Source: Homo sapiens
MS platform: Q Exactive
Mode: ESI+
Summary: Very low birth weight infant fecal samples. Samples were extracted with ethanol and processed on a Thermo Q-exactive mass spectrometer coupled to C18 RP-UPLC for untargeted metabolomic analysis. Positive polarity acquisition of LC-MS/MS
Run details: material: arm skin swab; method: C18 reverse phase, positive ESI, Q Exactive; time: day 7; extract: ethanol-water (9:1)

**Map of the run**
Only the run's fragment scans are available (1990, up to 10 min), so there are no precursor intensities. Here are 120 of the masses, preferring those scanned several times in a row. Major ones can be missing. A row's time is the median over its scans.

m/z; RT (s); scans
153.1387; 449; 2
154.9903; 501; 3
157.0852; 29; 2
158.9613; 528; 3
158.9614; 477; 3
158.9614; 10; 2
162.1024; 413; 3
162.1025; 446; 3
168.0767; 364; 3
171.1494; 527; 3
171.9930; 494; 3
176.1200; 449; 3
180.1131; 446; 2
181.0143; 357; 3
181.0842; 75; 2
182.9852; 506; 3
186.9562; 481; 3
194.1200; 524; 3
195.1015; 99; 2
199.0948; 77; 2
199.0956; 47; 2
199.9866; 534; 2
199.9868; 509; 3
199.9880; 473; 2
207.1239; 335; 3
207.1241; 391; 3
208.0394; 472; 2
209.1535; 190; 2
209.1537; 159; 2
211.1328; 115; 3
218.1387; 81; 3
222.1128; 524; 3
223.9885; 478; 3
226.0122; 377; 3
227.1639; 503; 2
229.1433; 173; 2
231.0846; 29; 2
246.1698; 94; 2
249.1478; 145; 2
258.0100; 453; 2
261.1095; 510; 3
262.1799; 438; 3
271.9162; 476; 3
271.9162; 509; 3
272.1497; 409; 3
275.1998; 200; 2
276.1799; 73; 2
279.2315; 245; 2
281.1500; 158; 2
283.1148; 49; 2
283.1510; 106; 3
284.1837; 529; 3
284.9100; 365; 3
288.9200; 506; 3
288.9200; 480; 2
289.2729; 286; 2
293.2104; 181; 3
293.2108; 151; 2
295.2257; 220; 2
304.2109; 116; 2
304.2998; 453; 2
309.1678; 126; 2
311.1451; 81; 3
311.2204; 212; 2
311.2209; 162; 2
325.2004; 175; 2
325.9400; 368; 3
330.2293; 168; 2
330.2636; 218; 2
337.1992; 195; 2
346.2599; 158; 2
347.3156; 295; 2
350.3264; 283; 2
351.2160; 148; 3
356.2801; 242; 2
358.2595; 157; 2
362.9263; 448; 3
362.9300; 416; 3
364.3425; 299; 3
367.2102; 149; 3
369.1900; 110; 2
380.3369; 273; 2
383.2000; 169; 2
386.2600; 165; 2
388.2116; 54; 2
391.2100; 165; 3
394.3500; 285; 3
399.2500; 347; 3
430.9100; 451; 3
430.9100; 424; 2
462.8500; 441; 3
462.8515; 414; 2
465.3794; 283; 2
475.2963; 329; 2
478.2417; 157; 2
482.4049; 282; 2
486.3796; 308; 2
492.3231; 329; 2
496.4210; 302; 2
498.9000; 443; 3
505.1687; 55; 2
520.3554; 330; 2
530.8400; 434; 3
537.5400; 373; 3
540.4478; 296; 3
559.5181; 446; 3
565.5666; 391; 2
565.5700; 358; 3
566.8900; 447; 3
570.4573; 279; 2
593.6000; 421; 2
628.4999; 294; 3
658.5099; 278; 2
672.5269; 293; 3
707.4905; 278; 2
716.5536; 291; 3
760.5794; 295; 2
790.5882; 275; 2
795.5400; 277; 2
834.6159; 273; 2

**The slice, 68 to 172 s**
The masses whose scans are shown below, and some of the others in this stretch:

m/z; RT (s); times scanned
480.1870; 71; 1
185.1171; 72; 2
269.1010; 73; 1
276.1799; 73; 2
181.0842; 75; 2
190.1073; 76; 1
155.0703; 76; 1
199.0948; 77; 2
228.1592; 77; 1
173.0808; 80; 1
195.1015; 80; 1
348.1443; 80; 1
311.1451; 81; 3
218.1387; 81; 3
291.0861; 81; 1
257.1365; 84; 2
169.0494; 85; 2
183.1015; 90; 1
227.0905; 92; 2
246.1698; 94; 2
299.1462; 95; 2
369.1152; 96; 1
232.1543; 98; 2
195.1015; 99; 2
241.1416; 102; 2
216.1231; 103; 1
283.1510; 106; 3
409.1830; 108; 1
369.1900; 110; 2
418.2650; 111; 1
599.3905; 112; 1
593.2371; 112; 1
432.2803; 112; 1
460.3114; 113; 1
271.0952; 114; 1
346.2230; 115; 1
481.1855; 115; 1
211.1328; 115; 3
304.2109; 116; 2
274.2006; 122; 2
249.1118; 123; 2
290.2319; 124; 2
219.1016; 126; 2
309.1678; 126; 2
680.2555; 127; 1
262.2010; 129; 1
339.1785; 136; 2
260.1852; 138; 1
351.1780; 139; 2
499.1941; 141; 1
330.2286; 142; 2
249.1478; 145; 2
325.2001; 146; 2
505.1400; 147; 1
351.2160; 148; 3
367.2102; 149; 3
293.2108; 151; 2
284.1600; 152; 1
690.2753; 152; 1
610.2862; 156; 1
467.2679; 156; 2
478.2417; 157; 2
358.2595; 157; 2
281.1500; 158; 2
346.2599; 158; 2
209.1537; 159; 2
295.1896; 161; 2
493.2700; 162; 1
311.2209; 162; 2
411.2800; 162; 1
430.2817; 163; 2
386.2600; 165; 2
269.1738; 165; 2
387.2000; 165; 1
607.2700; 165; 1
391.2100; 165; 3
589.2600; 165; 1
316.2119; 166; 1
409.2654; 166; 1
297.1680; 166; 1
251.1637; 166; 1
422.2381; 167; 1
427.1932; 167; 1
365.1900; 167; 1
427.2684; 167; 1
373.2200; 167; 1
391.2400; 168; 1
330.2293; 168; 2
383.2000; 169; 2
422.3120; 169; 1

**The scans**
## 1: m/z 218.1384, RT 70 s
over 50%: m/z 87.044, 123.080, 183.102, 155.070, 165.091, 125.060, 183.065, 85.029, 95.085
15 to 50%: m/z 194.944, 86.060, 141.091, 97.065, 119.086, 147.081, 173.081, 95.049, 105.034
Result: Composition C10H20NO4+; not identified further.
Annotated peaks:
- 85.029 C4H5O2+
- 87.044 C4H7O2+
- 95.049 C6H7O+
- 95.085 C7H11+
- 97.065 C6H9O+
- 105.034 C7H5O+
- 119.086 C9H11+
- 125.060 C7H9O2+
- 141.091 C8H13O2+ (C2H7NO2 lost)
- 147.081 C10H11O+
- 155.070 C8H11O3+
- 165.091 C10H13O2+ (2 H2O + NH3 lost)
- 173.081 C8H13O4+ (C2H7N lost)
- 183.102 C10H15O3+ (H2O + NH3 lost)

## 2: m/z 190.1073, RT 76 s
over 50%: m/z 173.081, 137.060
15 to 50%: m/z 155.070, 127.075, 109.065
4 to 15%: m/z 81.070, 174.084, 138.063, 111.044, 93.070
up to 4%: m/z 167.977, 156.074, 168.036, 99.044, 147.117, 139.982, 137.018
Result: Composition C8H16NO4+; not identified further.
Annotated peaks:
- 81.070 C6H9+
- 93.070 C7H9+
- 109.065 C7H9O+
- 111.044 C6H7O2+
- 127.075 C7H11O2+ (CH5NO2 lost)
- 137.060 C8H9O2+ (2 H2O + NH3 lost)
- 155.070 C8H11O3+ (H2O + NH3 lost)
- 173.081 C8H13O4+ (NH3 lost)

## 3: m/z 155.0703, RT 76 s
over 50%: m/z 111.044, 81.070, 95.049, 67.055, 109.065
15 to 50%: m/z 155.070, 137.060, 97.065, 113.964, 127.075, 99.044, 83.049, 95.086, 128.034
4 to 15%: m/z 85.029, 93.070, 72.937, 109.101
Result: Composition C8H11O3+; not identified further.
Annotated peaks:
- 67.055 C5H7+ (C3H4O3 lost)
- 81.070 C6H9+ (C2H2O3 lost)
- 83.049 C5H7O+ (C3H4O2 lost)
- 85.029 C4H5O2+ (C4H6O lost)
- 93.070 C7H9+ (CH2O3 lost)
- 95.049 C6H7O+ (C2H4O2 lost)
- 97.065 C6H9O+ (C2H2O2 lost)
- 99.044 C5H7O2+ (C3H4O lost)
- 109.065 C7H9O+ (CH2O2 lost)
- 111.044 C6H7O2+ (C2H4O lost)
- 127.075 C7H11O2+ (CO lost)
- 137.060 C8H9O2+ (H2O lost)
- 155.070 C8H11O3+ precursor

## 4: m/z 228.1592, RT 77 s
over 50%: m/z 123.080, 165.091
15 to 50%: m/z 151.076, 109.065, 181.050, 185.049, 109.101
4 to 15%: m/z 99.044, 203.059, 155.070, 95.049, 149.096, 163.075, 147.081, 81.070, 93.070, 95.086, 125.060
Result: C12H22NO3+; most likely C12H18O3 as [M+NH4]+. No structure assigned.
Annotated peaks:
- 81.070 C6H9+
- 93.070 C7H9+
- 95.049 C6H7O+
- 95.086 C7H11+
- 99.044 C5H7O2+
- 109.065 C7H9O+
- 109.101 C8H13+
- 125.060 C7H9O2+
- 147.081 C10H11O+
- 149.096 C10H13O+
- 151.076 C9H11O2+
- 155.070 C8H11O3+ (C4H11N lost)
- 165.091 C10H13O2+

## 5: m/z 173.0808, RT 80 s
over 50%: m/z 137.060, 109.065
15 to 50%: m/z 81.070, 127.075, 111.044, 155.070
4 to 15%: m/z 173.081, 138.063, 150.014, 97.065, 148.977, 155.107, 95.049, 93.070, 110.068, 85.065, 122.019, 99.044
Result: Composition C8H13O4+; not identified further.
Annotated peaks:
- 81.070 C6H9+ (C2H4O4 lost)
- 85.065 C5H9O+ (C3H4O3 lost)
- 93.070 C7H9+ (CH4O4 lost)
- 95.049 C6H7O+ (C2H6O3 lost)
- 97.065 C6H9O+ (C2H4O3 lost)
- 99.044 C5H7O2+ (C3H6O2 lost)
- 109.065 C7H9O+ (CH2O2 + H2O lost)
- 111.044 C6H7O2+ (C2H6O2 lost)
- 127.075 C7H11O2+ (CH2O2 lost)
- 137.060 C8H9O2+ (2 H2O lost)
- 155.070 C8H11O3+ (H2O lost)
- 173.081 C8H13O4+ precursor

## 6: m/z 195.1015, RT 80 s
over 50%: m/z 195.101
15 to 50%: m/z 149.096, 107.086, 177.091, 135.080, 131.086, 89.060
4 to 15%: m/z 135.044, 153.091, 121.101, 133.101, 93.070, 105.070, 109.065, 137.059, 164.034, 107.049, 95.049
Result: Composition C11H15O3+; not identified further.
Annotated peaks:
- 93.070 C7H9+
- 95.049 C6H7O+
- 105.070 C8H9+ (C3H6O3 lost)
- 107.049 C7H7O+ (C4H8O2 lost)
- 107.086 C8H11+ (C3H4O3 lost)
- 109.065 C7H9O+ (C4H6O2 lost)
- 131.086 C10H11+ (CH2O2 + H2O lost)
- 133.101 C10H13+ (CH2O3 lost)
- 135.044 C8H7O2+ (C3H8O lost)
- 135.080 C9H11O+ (C2H4O2 lost)
- 137.059 C8H9O2+ (C3H6O lost)
- 149.096 C10H13O+ (CH2O2 lost)
- 153.091 C9H13O2+ (C2H2O lost)
- 177.091 C11H13O2+ (H2O lost)
- 195.101 C11H15O3+ precursor

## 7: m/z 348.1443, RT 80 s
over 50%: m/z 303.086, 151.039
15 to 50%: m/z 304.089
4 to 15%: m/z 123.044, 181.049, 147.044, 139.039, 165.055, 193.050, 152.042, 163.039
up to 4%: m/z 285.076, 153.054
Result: Composition C18H22NO6+; not identified further. Class: Flavonoids.
Annotated peaks:
- 123.044 C7H7O2+
- 139.039 C7H7O3+
- 147.044 C9H7O2+
- 151.039 C8H7O3+
- 163.039 C9H7O3+
- 165.055 C9H9O3+
- 181.049 C9H9O4+
- 193.050 C10H9O4+
- 303.086 C16H15O6+ (C2H7N lost)

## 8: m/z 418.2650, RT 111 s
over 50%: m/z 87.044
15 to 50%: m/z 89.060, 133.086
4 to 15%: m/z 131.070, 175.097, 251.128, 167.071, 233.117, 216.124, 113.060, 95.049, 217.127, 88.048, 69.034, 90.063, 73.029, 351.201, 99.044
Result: C17H40NO10+; most likely C17H36O10 as [M+NH4]+. No structure assigned. This scan alone may not settle the call.
Annotated peaks:
- 69.034 C4H5O+
- 73.029 C3H5O2+
- 87.044 C4H7O2+
- 89.060 C4H9O2+
- 95.049 C6H7O+
- 99.044 C5H7O2+
- 113.060 C6H9O2+
- 131.070 C6H11O3+
- 133.086 C6H13O3+
- 167.071 C9H11O3+
- 175.097 C8H15O4+
- 216.124 C10H18NO4+
- 351.201 C16H31O8+
Candidates for C17H36O10 [M+NH4]+, with the chance of each:
- COC(O)COCCOCCOCCOCCOCCOCCOCCO 0.12
- something else 0.88

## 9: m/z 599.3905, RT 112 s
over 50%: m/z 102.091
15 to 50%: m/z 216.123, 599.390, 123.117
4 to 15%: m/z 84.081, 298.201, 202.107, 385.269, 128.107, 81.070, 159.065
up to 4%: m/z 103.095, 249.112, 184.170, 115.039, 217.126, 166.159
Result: Small ions: 123.117 C9H15+, 84.081 C5H10N+, 81.070 C6H9+. Tentative formulas, best first: C31H55N2O9+, score 0.10. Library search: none.

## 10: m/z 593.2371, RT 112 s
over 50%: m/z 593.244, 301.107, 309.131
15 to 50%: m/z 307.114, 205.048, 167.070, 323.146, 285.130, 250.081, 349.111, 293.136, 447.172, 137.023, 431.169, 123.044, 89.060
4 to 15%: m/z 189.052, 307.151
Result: Tentative composition C24H42NaO15+. Another ion of the same compound would help confirm this.
Annotated peaks:
- 89.060 C4H9O2+
- 123.044 C7H7O2+
- 137.023 C7H5O3+
- 167.070 C9H11O3+
- 189.052 C9H10NaO3+
- 205.048 C9H10NaO4+
- 250.081 C11H15NaO5+•
- 285.130 C12H22NaO6+
- 293.136 C14H22NaO5+
- 307.114 C14H20NaO6+
- 309.131 C14H22NaO6+
- 323.146 C15H24NaO6+
- 447.172 C16H31O14+
- 593.244 C24H42NaO15+ precursor

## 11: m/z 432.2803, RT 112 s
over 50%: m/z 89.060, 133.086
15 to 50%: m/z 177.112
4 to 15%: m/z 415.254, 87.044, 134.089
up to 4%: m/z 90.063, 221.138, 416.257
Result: Likely Nonaethylene glycol, OCCOCCOCCOCCOCCOCCOCCOCCOCCO (C18H38O10, [M+NH4]+). Class: Organooxygen compounds.
Annotated peaks:
- 87.044 C4H7O2+
- 89.060 C4H9O2+ (piece *CCOCCO)
- 133.086 C6H13O3+ (piece *CCOCCOCCO)
- 177.112 C8H17O4+ (piece *CCOCCOCCOCCO)
- 415.254 C18H39O10+ (NH3 lost)
Candidates for C18H38O10 [M+NH4]+, with the chance of each:
- Nonaethylene glycol, OCCOCCOCCOCCOCCOCCOCCOCCOCCO 0.88
- something else 0.12

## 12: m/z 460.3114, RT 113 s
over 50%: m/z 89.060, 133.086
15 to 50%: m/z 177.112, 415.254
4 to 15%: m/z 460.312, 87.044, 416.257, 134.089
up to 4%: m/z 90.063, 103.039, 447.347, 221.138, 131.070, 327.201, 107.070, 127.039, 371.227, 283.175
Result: [M+NH4]+ of C20H42O10; best candidate, uncertain: PEG-10EO, CCOCCOCCOCCOCCOCCOCCOCCOCCOCCO. Class: Organooxygen compounds.
Annotated peaks:
- 87.044 C4H7O2+
- 89.060 C4H9O2+
- 133.086 C6H13O3+
- 177.112 C8H17O4+
- 415.254 C18H39O10+ (C2H7N lost)
- 460.312 C20H46NO10+ precursor
Candidates for C20H42O10 [M+NH4]+, with the chance of each:
- PEG-10EO, CCOCCOCCOCCOCCOCCOCCOCCOCCOCCO 0.55
- something else 0.45

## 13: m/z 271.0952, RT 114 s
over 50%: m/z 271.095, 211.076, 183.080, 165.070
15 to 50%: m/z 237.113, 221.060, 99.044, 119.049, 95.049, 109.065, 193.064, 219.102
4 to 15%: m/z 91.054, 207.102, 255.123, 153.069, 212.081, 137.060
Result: C16H15O4+; most likely C16H14O4 as [M+H]+. No structure assigned. Class: Stilbenes.
Annotated peaks:
- 91.054 C7H7+
- 95.049 C6H7O+
- 99.044 C5H7O2+
- 109.065 C7H9O+
- 119.049 C8H7O+
- 137.060 C8H9O2+
- 153.069 C12H9+
- 165.070 C13H9+
- 183.080 C13H11O+ (C3H4O3 lost)
- 193.064 C14H9O+ (C2H6O3 lost)
- 211.076 C14H11O2+ (C2H4O2 lost)
- 221.060 C15H9O2+
- 271.095 C16H15O4+ precursor
Candidates for C16H14O4 [M+H]+, with the chance of each:
- COc1cc(C=Cc2ccc(O)c(C=O)c2)ccc1O 0.12
- COc1cc(C=Cc2ccc(O)cc2)cc(C=O)c1O (in silico) 0.05
- something else 0.83

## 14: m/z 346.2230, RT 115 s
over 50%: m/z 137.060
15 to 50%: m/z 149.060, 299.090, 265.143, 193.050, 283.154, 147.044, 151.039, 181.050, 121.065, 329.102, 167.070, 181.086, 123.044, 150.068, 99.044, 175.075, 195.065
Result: C17H32NO6+; most likely C17H28O6 as [M+NH4]+. No structure assigned.
Annotated peaks:
- 99.044 C5H7O2+
- 121.065 C8H9O+
- 123.044 C7H7O2+
- 137.060 C8H9O2+
- 147.044 C9H7O2+
- 149.060 C9H9O2+
- 150.068 C9H10O2+•
- 151.039 C8H7O3+
- 167.070 C9H11O3+
- 175.075 C11H11O2+
- 181.050 C9H9O4+
- 181.086 C10H13O3+
- 265.143 C15H21O4+
- 283.154 C15H23O5+

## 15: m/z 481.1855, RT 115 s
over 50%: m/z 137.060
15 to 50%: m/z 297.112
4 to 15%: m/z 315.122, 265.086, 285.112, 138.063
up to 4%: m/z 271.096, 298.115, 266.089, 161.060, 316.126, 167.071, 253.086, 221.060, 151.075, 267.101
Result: Tentative composition C27H29O8+.
Annotated peaks:
- 137.060 C8H9O2+
- 265.086 C17H13O3+
- 285.112 C17H17O4+
- 297.112 C18H17O4+
- 315.122 C18H19O5+

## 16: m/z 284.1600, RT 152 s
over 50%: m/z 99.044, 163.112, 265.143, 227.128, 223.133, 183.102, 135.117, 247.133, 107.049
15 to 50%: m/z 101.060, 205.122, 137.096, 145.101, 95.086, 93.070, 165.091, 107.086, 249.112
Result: Tentative formulas, best first: C13H22N3O4+, score 0.84. If right, neutral C13H21N3O4, [M+H]+. If C13H22N3O4+: assigned ions: 227.128 C12H19O4+, 183.102 C10H15O3+, 165.091 C10H13O2+, 163.112 C11H15O+, 145.101 C11H13+, 137.096 C9H13O+, 135.117 C10H15+, 107.086 C8H11+, 107.049 C7H7O+, 101.060 C5H9O2+, 99.044 C5H7O2+, 95.086 C7H11+, 93.070 C7H9+. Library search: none.

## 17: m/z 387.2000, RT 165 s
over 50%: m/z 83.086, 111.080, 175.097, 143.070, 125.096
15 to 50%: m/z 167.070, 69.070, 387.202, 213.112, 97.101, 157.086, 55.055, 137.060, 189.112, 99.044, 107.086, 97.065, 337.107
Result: C19H31O8+; most likely C19H30O8 as [M+H]+. No structure assigned. This scan alone may not settle the call.
Annotated peaks:
- 55.055 C4H7+
- 69.070 C5H9+
- 83.086 C6H11+
- 97.065 C6H9O+
- 97.101 C7H13+
- 99.044 C5H7O2+
- 107.086 C8H11+
- 111.080 C7H11O+
- 137.060 C8H9O2+
- 143.070 C7H11O3+
- 157.086 C8H13O3+
- 167.070 C9H11O3+
- 175.097 C8H15O4+
- 189.112 C9H17O4+
- 213.112 C11H17O4+
- 387.202 C19H31O8+ precursor

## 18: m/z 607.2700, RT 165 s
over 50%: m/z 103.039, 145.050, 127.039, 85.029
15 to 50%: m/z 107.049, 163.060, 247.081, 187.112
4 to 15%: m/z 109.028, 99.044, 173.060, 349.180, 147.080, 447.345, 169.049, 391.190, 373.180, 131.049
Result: C31H43O12+; most likely C31H42O12 as [M+H]+. No structure assigned.
Annotated peaks:
- 85.029 C4H5O2+
- 99.044 C5H7O2+
- 103.039 C4H7O3+
- 107.049 C7H7O+
- 109.028 C6H5O2+
- 127.039 C6H7O3+
- 131.049 C9H7O+
- 145.050 C6H9O4+
- 147.080 C10H11O+
- 163.060 C6H11O5+
- 169.049 C8H9O4+
- 173.060 C11H9O2+
- 187.112 C13H15O+
- 247.081 C10H15O7+
- 349.180 C23H25O3+
Candidates for C31H42O12 [M+H]+, with the chance of each:
- CC(O)(CC(=O)O)CC(=O)OCC1OC(OC(CCCCc2ccc(O)cc2)CCc2ccc(O)cc2)C(O)C(O)C1O (in silico) 0.13
- something else 0.87

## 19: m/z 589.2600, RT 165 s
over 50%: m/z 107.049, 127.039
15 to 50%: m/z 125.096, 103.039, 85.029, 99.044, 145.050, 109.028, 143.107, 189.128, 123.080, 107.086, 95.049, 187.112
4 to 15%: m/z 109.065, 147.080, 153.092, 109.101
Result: Comes out with scan 18, and the two masses fit one molecule, C31H42O12, as [M+H]+ there and [M+H-H2O]+ here. The ion is then C31H41O11+.
Annotated peaks:
- 85.029 C4H5O2+
- 95.049 C6H7O+
- 99.044 C5H7O2+
- 103.039 C4H7O3+
- 107.049 C7H7O+
- 107.086 C8H11+
- 109.028 C6H5O2+
- 109.065 C7H9O+
- 109.101 C8H13+
- 127.039 C6H7O3+
- 143.107 C8H15O2+
- 145.050 C6H9O4+
- 147.080 C10H11O+
- 153.092 C9H13O2+
- 187.112 C13H15O+
- 189.128 C13H17O+

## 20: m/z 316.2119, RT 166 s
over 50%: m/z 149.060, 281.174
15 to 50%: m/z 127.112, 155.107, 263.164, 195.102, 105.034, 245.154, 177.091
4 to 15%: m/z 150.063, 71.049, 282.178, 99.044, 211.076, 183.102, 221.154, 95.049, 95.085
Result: C16H30NO5+; most likely C16H26O5 as [M+NH4]+. No structure assigned.
Annotated peaks:
- 71.049 C4H7O+
- 95.049 C6H7O+
- 95.085 C7H11+
- 99.044 C5H7O2+
- 105.034 C7H5O+
- 127.112 C8H15O+
- 149.060 C9H9O2+
- 155.107 C9H15O2+
- 183.102 C10H15O3+
- 221.154 C14H21O2+
- 245.154 C16H21O2+
- 263.164 C16H23O3+ (2 H2O + NH3 lost)
- 281.174 C16H25O4+ (H2O + NH3 lost)

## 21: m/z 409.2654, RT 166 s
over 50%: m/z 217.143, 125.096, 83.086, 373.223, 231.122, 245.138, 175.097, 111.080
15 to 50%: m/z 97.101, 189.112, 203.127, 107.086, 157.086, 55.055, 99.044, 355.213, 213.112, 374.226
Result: Small ions: 107.086 C8H11+, 97.101 C7H13+, 83.086 C6H11+, 55.055 C4H7+. No confident formula. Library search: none.

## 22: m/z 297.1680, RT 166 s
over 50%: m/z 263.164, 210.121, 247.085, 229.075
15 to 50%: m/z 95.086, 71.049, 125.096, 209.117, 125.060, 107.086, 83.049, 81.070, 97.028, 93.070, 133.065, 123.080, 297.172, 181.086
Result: Tentative composition C16H25O5+. Another ion of the same compound would help confirm this.
Annotated peaks:
- 71.049 C4H7O+
- 81.070 C6H9+
- 83.049 C5H7O+
- 93.070 C7H9+
- 95.086 C7H11+
- 97.028 C5H5O2+
- 107.086 C8H11+
- 125.060 C7H9O2+
- 133.065 C9H9O+
- 181.086 C10H13O3+
- 209.117 C12H17O3+ (C4H8O2 lost)
- 297.172 C16H25O5+ precursor

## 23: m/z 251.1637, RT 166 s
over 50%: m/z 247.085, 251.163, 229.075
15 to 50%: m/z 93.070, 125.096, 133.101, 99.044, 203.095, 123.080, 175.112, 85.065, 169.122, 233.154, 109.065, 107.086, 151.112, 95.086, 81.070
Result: C15H23O3+; most likely C15H22O3 as [M+H]+. No structure assigned.
Annotated peaks:
- 81.070 C6H9+
- 85.065 C5H9O+
- 93.070 C7H9+
- 95.086 C7H11+
- 99.044 C5H7O2+
- 107.086 C8H11+
- 109.065 C7H9O+
- 133.101 C10H13+
- 151.112 C10H15O+
- 169.122 C10H17O2+ (C5H6O lost)
- 175.112 C12H15O+ (C3H8O2 lost)
- 233.154 C15H21O2+ (H2O lost)
- 251.163 C15H23O3+ precursor

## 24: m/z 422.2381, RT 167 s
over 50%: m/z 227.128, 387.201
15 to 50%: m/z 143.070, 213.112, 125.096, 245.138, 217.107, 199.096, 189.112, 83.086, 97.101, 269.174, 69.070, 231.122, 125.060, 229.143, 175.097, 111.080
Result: Tentative composition C19H36NO9+.
Annotated peaks:
- 69.070 C5H9+
- 83.086 C6H11+
- 97.101 C7H13+
- 111.080 C7H11O+
- 125.060 C7H9O2+
- 143.070 C7H11O3+
- 175.097 C8H15O4+
- 189.112 C9H17O4+
- 199.096 C10H15O4+
- 213.112 C11H17O4+
- 217.107 C10H17O5+
- 227.128 C12H19O4+
- 229.143 C12H21O4+
- 231.122 C11H19O5+
- 245.138 C12H21O5+
- 269.174 C15H25O4+
- 387.201 C19H31O8+ (H2O + NH3 lost)

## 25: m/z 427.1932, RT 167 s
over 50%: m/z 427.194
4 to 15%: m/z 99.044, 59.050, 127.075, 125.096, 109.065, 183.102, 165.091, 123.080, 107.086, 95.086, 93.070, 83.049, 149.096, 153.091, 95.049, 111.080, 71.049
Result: Tentative composition C19H32NaO9+. Another ion of the same compound would help confirm this.
Annotated peaks:
- 59.050 C3H7O+
- 71.049 C4H7O+
- 83.049 C5H7O+
- 93.070 C7H9+
- 95.049 C6H7O+
- 95.086 C7H11+
- 99.044 C5H7O2+
- 107.086 C8H11+
- 109.065 C7H9O+
- 111.080 C7H11O+
- 127.075 C7H11O2+
- 149.096 C10H13O+
- 153.091 C9H13O2+
- 165.091 C10H13O2+
- 183.102 C10H15O3+
- 427.194 C19H32NaO9+ precursor

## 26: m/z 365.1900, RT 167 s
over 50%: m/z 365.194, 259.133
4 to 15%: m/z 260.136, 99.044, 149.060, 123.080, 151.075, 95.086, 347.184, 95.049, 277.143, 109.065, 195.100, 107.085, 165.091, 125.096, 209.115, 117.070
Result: Tentative composition C18H30NaO6+.
Annotated peaks:
- 95.049 C6H7O+
- 95.086 C7H11+
- 99.044 C5H7O2+
- 107.085 C8H11+
- 109.065 C7H9O+
- 117.070 C9H9+
- 149.060 C9H9O2+
- 151.075 C9H11O2+
- 165.091 C10H13O2+
- 195.100 C9H16NaO3+
- 209.115 C10H18NaO3+
- 259.133 C16H19O3+
- 347.184 C18H28NaO5+ (H2O lost)
- 365.194 C18H30NaO6+ precursor

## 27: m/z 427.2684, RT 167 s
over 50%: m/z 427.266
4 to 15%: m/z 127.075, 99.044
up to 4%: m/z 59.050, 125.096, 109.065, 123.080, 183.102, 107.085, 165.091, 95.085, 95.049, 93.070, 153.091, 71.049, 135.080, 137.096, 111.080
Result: Tentative composition C21H40NaO7+. Another ion of the same compound would help confirm this.
Annotated peaks:
- 59.050 C3H7O+
- 71.049 C4H7O+
- 93.070 C7H9+
- 95.049 C6H7O+
- 95.085 C7H11+
- 99.044 C5H7O2+
- 107.085 C8H11+
- 109.065 C7H9O+
- 111.080 C7H11O+
- 127.075 C7H11O2+
- 135.080 C9H11O+
- 137.096 C9H13O+
- 153.091 C9H13O2+
- 165.091 C10H13O2+
- 183.102 C10H15O3+
- 427.266 C21H40NaO7+ precursor

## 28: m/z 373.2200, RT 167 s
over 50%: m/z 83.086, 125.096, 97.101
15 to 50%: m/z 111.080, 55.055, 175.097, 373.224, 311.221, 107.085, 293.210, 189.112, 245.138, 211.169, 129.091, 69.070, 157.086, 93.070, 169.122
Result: C19H33O7+; most likely C19H32O7 as [M+H]+. No structure assigned.
Annotated peaks:
- 55.055 C4H7+
- 69.070 C5H9+
- 83.086 C6H11+
- 93.070 C7H9+
- 97.101 C7H13+
- 107.085 C8H11+
- 111.080 C7H11O+
- 129.091 C7H13O2+
- 157.086 C8H13O3+
- 169.122 C10H17O2+
- 175.097 C8H15O4+
- 189.112 C9H17O4+
- 211.169 C13H23O2+
- 245.138 C12H21O5+
- 293.210 C18H29O3+ (CH4O4 lost)
- 311.221 C18H31O4+ (CH2O3 lost)
- 373.224 C19H33O7+ precursor

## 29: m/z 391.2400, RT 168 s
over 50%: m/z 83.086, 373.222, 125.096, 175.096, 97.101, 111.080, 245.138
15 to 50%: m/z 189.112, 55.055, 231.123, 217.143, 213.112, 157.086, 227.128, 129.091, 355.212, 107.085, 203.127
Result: Small ions: 107.085 C8H11+, 97.101 C7H13+, 83.086 C6H11+, 55.055 C4H7+. No confident formula. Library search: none.

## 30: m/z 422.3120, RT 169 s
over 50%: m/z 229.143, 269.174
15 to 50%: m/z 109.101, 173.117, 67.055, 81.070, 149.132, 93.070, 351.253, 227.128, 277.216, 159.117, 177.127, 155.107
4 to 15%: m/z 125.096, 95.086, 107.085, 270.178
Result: Probably MG 18:1;O3, C21H40O7, as [M+NH4]+.
Annotated peaks:
- 67.055 C5H7+
- 81.070 C6H9+
- 93.070 C7H9+
- 95.086 C7H11+
- 107.085 C8H11+
- 109.101 C8H13+
- 149.132 C11H17+
- 155.107 C9H15O2+
- 159.117 C12H15+
- 173.117 C9H17O3+
- 177.127 C12H17O+
- 227.128 C12H19O4+
- 229.143 C12H21O4+
- 277.216 C18H29O2+
- 351.253 C21H35O4+

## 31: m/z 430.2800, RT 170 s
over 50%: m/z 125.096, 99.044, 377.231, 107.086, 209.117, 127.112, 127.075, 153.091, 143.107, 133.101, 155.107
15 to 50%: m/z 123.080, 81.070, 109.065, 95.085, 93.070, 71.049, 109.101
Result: C22H40NO7+; most likely C22H36O7 as [M+NH4]+. No structure assigned.
Annotated peaks:
- 71.049 C4H7O+
- 81.070 C6H9+
- 93.070 C7H9+
- 95.085 C7H11+
- 99.044 C5H7O2+
- 107.086 C8H11+
- 109.065 C7H9O+
- 109.101 C8H13+
- 127.075 C7H11O2+
- 127.112 C8H15O+
- 133.101 C10H13+
- 143.107 C8H15O2+
- 153.091 C9H13O2+
- 155.107 C9H15O2+
- 209.117 C12H17O3+
- 377.231 C22H33O5+ (2 H2O + NH3 lost)

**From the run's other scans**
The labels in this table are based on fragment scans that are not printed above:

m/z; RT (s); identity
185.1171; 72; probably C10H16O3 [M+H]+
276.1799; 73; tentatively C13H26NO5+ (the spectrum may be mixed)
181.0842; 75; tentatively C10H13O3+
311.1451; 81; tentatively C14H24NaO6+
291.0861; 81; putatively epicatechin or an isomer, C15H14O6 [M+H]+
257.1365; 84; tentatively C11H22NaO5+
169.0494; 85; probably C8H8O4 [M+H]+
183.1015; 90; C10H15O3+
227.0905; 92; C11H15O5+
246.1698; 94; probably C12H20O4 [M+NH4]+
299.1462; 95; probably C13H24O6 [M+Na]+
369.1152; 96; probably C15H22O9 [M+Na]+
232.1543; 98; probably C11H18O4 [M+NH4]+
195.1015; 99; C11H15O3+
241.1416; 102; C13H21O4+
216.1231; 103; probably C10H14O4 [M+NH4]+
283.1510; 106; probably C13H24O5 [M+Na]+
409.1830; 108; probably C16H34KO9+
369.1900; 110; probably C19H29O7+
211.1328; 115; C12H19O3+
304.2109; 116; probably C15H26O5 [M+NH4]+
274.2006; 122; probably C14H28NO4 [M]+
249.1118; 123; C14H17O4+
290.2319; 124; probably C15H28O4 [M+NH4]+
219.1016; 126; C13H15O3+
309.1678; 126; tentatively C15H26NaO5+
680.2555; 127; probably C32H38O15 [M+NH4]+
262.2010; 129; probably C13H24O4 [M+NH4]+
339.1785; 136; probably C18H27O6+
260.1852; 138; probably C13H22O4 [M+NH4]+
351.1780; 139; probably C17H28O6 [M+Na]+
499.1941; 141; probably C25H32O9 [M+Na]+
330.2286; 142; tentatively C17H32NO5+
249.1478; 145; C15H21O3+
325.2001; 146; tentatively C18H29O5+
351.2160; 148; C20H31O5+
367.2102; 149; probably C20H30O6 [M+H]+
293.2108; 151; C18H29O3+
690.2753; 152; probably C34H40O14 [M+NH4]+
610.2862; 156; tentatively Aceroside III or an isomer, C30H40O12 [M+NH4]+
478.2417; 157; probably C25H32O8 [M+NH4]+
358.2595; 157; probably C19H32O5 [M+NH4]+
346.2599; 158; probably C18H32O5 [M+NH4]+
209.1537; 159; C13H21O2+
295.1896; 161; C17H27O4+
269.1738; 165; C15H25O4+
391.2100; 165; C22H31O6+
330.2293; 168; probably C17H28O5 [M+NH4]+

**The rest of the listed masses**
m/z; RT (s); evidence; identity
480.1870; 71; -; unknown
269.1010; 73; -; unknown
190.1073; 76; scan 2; C8H16NO4+
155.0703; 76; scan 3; C8H11O3+
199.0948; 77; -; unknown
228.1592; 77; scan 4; probably C12H18O3 [M+NH4]+
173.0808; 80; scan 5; C8H13O4+
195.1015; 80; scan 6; C11H15O3+
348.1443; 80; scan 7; C18H22NO6+
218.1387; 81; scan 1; C10H20NO4+
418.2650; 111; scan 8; probably C17H36O10 [M+NH4]+
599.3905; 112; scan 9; unknown
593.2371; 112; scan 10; tentatively C24H42NaO15+
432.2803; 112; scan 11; likely Nonaethylene glycol, C18H38O10 [M+NH4]+, usually a lab contaminant
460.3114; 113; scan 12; tentatively PEG-10EO, C20H42O10 [M+NH4]+, usually a lab contaminant
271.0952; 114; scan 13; probably C16H14O4 [M+H]+
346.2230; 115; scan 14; probably C17H28O6 [M+NH4]+
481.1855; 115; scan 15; tentatively C27H29O8+
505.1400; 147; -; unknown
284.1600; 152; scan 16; unknown
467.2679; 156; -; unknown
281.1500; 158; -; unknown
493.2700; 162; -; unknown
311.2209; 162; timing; probably [M+H-H2O]+ of the molecule that gives 346.2599 (C18H32O5)
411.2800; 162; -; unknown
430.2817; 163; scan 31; probably C22H36O7 [M+NH4]+
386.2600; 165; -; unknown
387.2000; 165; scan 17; probably C19H30O8 [M+H]+
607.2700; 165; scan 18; probably C31H42O12 [M+H]+
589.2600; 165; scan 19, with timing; probably [M+H-H2O]+ of the molecule that gives 607.2700 (C31H42O12)
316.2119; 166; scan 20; probably C16H26O5 [M+NH4]+
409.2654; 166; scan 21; unknown
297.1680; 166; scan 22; tentatively C16H25O5+
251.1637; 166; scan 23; probably C15H22O3 [M+H]+
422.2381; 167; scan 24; tentatively C19H36NO9+
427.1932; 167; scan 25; tentatively C19H32NaO9+
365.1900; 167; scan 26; tentatively C18H30NaO6+
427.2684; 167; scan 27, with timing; probably [M+Na]+ of the molecule that gives 422.3120 (likely MG 18:1;O3)
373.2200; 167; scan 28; probably C19H32O7 [M+H]+
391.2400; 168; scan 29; unknown
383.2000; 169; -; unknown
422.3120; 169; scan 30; likely MG 18:1;O3, C21H40O7 [M+NH4]+

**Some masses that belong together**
- At 158 s, 2 masses probably come from one molecule, C18H32O5: 346.2599 [M+NH4]+ and 311.2209 [M+H-H2O]+.
- At 165 s, 2 masses probably come from one molecule, C31H42O12: 607.2700 [M+H]+ and 589.2600 [M+H-H2O]+.
- At 169 s, 2 masses probably come from one molecule, likely MG 18:1;O3 (C21H40O7): 422.3120 [M+NH4]+ and 427.2684 [M+Na]+.